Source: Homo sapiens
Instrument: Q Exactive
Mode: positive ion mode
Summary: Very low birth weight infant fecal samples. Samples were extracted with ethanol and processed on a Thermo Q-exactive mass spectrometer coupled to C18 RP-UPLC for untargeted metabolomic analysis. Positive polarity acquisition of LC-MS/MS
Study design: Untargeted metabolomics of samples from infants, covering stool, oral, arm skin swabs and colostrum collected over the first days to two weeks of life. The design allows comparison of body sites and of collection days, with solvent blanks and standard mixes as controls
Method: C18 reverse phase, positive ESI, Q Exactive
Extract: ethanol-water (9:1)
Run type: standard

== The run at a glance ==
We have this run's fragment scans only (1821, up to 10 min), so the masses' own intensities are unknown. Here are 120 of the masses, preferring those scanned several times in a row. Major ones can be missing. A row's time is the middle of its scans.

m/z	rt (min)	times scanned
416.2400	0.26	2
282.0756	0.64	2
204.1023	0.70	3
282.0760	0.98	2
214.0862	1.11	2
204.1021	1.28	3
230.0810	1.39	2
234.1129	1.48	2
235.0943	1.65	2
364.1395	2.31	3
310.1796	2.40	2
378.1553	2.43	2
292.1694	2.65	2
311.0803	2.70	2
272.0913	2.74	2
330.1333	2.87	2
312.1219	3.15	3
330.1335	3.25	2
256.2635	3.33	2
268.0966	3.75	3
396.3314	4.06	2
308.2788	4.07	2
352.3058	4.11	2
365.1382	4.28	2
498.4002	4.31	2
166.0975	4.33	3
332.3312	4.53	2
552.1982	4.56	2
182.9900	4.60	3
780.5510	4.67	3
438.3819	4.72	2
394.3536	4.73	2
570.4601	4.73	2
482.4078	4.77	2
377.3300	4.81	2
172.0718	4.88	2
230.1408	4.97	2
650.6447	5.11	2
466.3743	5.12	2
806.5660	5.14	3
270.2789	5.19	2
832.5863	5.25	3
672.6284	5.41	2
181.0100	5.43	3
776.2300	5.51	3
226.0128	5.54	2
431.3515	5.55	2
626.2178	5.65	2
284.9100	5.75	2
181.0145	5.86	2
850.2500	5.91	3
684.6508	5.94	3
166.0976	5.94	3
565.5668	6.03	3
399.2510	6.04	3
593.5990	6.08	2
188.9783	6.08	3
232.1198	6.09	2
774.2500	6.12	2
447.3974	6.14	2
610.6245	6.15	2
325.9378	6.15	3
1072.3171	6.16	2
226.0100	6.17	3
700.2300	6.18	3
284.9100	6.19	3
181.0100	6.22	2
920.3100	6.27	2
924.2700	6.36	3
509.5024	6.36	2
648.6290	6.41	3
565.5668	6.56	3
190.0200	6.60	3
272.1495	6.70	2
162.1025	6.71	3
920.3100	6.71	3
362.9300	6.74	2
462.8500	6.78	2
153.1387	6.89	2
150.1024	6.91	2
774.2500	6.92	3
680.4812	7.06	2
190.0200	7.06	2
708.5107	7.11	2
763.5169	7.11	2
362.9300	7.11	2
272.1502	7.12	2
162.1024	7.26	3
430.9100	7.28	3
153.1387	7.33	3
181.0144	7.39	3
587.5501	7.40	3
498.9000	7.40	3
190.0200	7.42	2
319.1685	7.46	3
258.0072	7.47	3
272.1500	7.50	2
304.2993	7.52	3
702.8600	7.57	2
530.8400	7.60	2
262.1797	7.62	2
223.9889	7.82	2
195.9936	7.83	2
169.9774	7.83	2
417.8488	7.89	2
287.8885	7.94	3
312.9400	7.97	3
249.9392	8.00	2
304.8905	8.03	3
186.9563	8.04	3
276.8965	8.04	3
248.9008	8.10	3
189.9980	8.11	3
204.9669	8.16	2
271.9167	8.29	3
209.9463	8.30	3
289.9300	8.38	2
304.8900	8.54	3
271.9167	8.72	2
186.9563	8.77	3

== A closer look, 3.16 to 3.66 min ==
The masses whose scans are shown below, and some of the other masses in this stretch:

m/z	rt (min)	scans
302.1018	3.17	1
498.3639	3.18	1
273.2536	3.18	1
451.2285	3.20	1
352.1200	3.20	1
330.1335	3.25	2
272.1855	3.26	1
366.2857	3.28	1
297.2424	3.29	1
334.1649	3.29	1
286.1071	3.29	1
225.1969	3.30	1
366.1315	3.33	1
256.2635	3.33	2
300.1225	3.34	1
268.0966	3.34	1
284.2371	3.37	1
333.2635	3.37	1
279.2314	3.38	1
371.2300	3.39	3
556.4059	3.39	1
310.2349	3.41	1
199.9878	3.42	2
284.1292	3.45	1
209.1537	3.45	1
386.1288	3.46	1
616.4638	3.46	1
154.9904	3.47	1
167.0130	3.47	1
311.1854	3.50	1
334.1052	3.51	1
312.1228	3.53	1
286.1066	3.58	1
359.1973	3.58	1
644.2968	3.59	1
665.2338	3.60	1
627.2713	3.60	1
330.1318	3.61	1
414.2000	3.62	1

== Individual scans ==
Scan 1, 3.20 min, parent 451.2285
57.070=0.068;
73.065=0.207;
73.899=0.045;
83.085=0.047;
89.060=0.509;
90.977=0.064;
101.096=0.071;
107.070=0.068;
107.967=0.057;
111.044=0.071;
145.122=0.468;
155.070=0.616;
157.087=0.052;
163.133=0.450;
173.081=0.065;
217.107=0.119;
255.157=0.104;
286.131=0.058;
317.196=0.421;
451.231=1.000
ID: [M+K]+, C26H36O4, Oc1cc(O)cc(CCCCCC=CCCCCCCCc2cc(O)cc(O)c2)c1, 5-[(Z)-14-(3,5-dihydroxyphenyl)tetradec-8-enyl]benzene-1,3-diol [level 2] Branching and double-bond position are not determined by this spectrum.
Peak formulas, by exact mass:
  57.070 C4H9+
  73.065 C4H9O+
  83.085 C6H11+
  101.096 C6H13O+
  107.070 C4H11O3+
  111.044 C6H7O2+
  145.122 C8H17O2+
  155.070 C8H11O3+
  157.087 C8H13O3+
  163.133 C8H19O3+
  173.081 C8H13O4+
  255.157 C14H23O4+ loss of C12H13K

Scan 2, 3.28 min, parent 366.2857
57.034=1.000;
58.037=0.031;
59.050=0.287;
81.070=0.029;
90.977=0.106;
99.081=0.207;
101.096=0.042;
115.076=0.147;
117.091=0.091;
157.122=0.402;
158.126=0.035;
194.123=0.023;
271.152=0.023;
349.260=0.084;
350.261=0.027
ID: Ion C18H40NO6+, likely [M+NH4]+ of C18H36O6; structure open.
Peak formulas, by exact mass:
  57.034 C3H5O+
  59.050 C3H7O+
  99.081 C6H11O+
  101.096 C6H13O+
  115.076 C6H11O2+
  117.091 C6H13O2+
  157.122 C9H17O2+
  349.260 C18H37O6+ loss of NH3
Ranked candidates for C18H36O6 [M+NH4]+:
  C=CCOCC(C)OCC(C)OCC(C)OCC(C)OCC(C)O: 0.38
  C=CCOC(C)COC(C)COC(C)COC(C)COC(C)CO: 0.17
  CC1COC(C)COC(C)COC(C)COC(C)COC(C)CO1: 0.16
  not listed: 0.29

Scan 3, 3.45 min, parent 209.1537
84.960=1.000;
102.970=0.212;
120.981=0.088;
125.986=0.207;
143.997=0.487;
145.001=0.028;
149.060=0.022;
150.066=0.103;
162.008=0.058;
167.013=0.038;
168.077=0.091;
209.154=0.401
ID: The ion is C13H21O2+. A better scan would help confirm this. Much of the strong signal is not assigned to this ion.

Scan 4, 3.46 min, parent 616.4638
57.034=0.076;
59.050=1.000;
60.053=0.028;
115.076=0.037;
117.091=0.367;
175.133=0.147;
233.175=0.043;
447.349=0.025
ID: [M+NH4]+ of C30H62O11, probably PPG (10), CC(O)COC(C)COC(C)COC(C)COC(C)COC(C)COC(C)COC(C)COC(C)COC(C)CO.
Peak formulas, by exact mass:
  57.034 C3H5O+
  59.050 C3H7O+
  117.091 C6H13O2+
  175.133 C9H19O3+
  233.175 C12H25O4+
Ranked candidates for C30H62O11 [M+NH4]+:
  PPG (10), CC(O)COC(C)COC(C)COC(C)COC(C)COC(C)COC(C)COC(C)COC(C)COC(C)CO: 0.81
  CC(O)COC(C)COC(C)COC(C)COC(C)COCC(C)OCC(C)OCC(C)OCC(C)OCC(C)O: 0.06
  not listed: 0.13

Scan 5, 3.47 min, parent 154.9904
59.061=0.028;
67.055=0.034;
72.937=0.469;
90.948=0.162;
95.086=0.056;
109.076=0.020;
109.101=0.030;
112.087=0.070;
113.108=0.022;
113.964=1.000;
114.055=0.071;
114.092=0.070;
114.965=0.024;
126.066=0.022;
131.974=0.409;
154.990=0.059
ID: Likely inorganic or metal-containing ion.

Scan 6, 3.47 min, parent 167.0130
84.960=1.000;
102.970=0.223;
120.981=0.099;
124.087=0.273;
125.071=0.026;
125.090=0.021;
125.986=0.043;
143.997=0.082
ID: Probably not a sample metabolite as such: calcium adduct ion, CaC5H7N2O2+.

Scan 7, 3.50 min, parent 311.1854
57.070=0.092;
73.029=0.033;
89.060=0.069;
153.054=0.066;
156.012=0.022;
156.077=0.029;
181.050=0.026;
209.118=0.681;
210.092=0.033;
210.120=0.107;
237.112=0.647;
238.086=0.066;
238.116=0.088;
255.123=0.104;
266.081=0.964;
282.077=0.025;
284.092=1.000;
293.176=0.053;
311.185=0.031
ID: Best ion formula, uncertain: C17H27O5+. A better scan would help confirm this. Much of the strong signal is not assigned to this ion.

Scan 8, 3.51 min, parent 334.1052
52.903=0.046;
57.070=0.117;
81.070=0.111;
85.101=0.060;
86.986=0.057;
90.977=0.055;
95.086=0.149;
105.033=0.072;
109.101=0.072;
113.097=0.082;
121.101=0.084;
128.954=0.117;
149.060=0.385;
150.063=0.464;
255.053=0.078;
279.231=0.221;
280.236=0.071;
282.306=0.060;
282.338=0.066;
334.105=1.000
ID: The ion is C18H17NNaO4+. This ion alone may not settle the call.

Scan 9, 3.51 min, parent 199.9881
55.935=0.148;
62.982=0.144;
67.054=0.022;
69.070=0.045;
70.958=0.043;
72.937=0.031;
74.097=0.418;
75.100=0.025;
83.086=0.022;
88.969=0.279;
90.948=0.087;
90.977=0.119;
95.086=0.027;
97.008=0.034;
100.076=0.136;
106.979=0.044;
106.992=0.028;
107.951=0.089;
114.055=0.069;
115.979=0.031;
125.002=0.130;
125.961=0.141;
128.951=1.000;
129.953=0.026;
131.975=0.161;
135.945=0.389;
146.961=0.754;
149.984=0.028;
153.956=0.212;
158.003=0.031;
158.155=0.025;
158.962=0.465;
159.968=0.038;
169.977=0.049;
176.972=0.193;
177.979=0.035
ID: Likely inorganic or metal-containing ion.

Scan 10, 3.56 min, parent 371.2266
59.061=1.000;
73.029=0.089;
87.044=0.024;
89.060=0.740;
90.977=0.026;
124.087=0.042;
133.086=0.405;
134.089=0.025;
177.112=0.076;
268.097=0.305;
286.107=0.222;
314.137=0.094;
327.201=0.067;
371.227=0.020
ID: Best ion formula, uncertain: C16H35O9+. Much of the strong signal is not assigned to this ion.

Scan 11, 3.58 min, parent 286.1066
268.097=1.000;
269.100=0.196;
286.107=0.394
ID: [M+H]+ of C16H15NO4, probably Coumarin 343, O=C(O)c1cc2cc3c4c(c2oc1=O)CCCN4CCC3.
Peak formulas, by exact mass:
  268.097 C16H14NO3+ loss of H2O
  286.107 C16H16NO4+ (precursor)
Ranked candidates for C16H15NO4 [M+H]+:
  Coumarin 343, O=C(O)c1cc2cc3c4c(c2oc1=O)CCCN4CCC3: 0.82
  not listed: 0.18

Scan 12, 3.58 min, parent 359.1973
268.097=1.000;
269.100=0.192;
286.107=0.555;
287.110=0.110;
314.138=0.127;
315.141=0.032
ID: Best ion formula, uncertain: C20H27N2O4+. Much of the strong signal is not assigned to this ion.

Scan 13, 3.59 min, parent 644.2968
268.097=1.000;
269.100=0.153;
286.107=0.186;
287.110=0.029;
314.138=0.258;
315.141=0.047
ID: [2M+NH4]+ of C18H19NO4, probably Coumarin 314, CCOC(=O)c1cc2cc3c4c(c2oc1=O)CCCN4CCC3. This ion alone may not settle the call.
Peak formulas, by exact mass:
  268.097 C16H14NO3+
  286.107 C16H16NO4+
  314.138 C18H20NO4+

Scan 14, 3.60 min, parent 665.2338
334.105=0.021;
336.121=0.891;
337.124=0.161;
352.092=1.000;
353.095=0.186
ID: Ranked ion formulas (unconfirmed): C28H41O18+, score 0.08. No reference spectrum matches.

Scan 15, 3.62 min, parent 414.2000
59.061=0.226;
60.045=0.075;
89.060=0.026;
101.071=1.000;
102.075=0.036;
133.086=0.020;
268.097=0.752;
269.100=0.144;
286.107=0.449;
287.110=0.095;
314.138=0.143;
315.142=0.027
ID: By mass alone: 101.071 C4H9N2O+, 60.045 C2H6NO+, 59.061 C2H7N2+. No formula scored well. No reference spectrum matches.

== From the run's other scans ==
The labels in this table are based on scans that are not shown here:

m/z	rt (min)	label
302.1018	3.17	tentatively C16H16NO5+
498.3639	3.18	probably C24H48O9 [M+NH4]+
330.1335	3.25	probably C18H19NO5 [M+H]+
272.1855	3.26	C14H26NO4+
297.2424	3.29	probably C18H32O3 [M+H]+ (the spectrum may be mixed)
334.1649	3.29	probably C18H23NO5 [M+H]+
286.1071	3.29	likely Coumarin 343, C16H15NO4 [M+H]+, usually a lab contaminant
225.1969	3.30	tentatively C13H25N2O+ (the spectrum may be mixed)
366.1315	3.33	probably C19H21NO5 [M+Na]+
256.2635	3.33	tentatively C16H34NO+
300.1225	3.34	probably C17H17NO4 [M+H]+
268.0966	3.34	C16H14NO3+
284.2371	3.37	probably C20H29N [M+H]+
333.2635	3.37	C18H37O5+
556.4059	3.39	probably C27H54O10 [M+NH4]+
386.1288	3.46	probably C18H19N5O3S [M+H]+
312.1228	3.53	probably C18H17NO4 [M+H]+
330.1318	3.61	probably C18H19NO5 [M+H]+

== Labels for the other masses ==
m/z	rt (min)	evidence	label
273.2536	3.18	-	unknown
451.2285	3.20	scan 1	putatively 5-[(Z)-14-(3,5-dihydroxyphenyl)tetradec-8-enyl]benzene-1,3-diol or an isomer, C26H36O4 [M+K]+
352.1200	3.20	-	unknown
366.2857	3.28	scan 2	probably C18H36O6 [M+NH4]+
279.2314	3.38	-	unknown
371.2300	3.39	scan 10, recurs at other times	tentatively C16H35O9+ (the spectrum may be mixed) (perhaps background, or a peak's tail)
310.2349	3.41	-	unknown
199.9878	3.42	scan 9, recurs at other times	probably an inorganic or metal-containing ion (perhaps background, or a peak's tail)
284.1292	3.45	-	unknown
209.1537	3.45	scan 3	probably C13H21O2+ (the spectrum may be mixed)
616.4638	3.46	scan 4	likely PPG (10), C30H62O11 [M+NH4]+, usually a lab contaminant
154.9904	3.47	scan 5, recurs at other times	probably an inorganic or metal-containing ion (perhaps background, or a peak's tail)
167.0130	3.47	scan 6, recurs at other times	probably a calcium adduct ion (perhaps background, or a peak's tail)
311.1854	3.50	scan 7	tentatively C17H27O5+ (the spectrum may be mixed)
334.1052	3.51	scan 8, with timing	probably [M+Na]+ of the molecule that gives 312.1228 (C18H17NO4)
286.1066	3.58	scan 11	likely Coumarin 343, C16H15NO4 [M+H]+, usually a lab contaminant
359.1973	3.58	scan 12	tentatively C20H27N2O4+ (the spectrum may be mixed)
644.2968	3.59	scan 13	likely Coumarin 314, C18H19NO4 [2M+NH4]+, usually a lab contaminant
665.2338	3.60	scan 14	unknown
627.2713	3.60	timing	probably [2M+H]+ of the molecule that gives 644.2968 (likely Coumarin 314), usually a lab contaminant
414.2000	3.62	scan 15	unknown

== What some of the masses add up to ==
- At 3.53 min, 2 masses probably come from one molecule, C18H17NO4: 312.1228 [M+H]+ and 334.1052 [M+Na]+.
- At 3.59 min, 2 masses probably come from one molecule, likely Coumarin 314 (C18H19NO4), usually a lab contaminant: 644.2968 [2M+NH4]+ and 627.2713 [2M+H]+.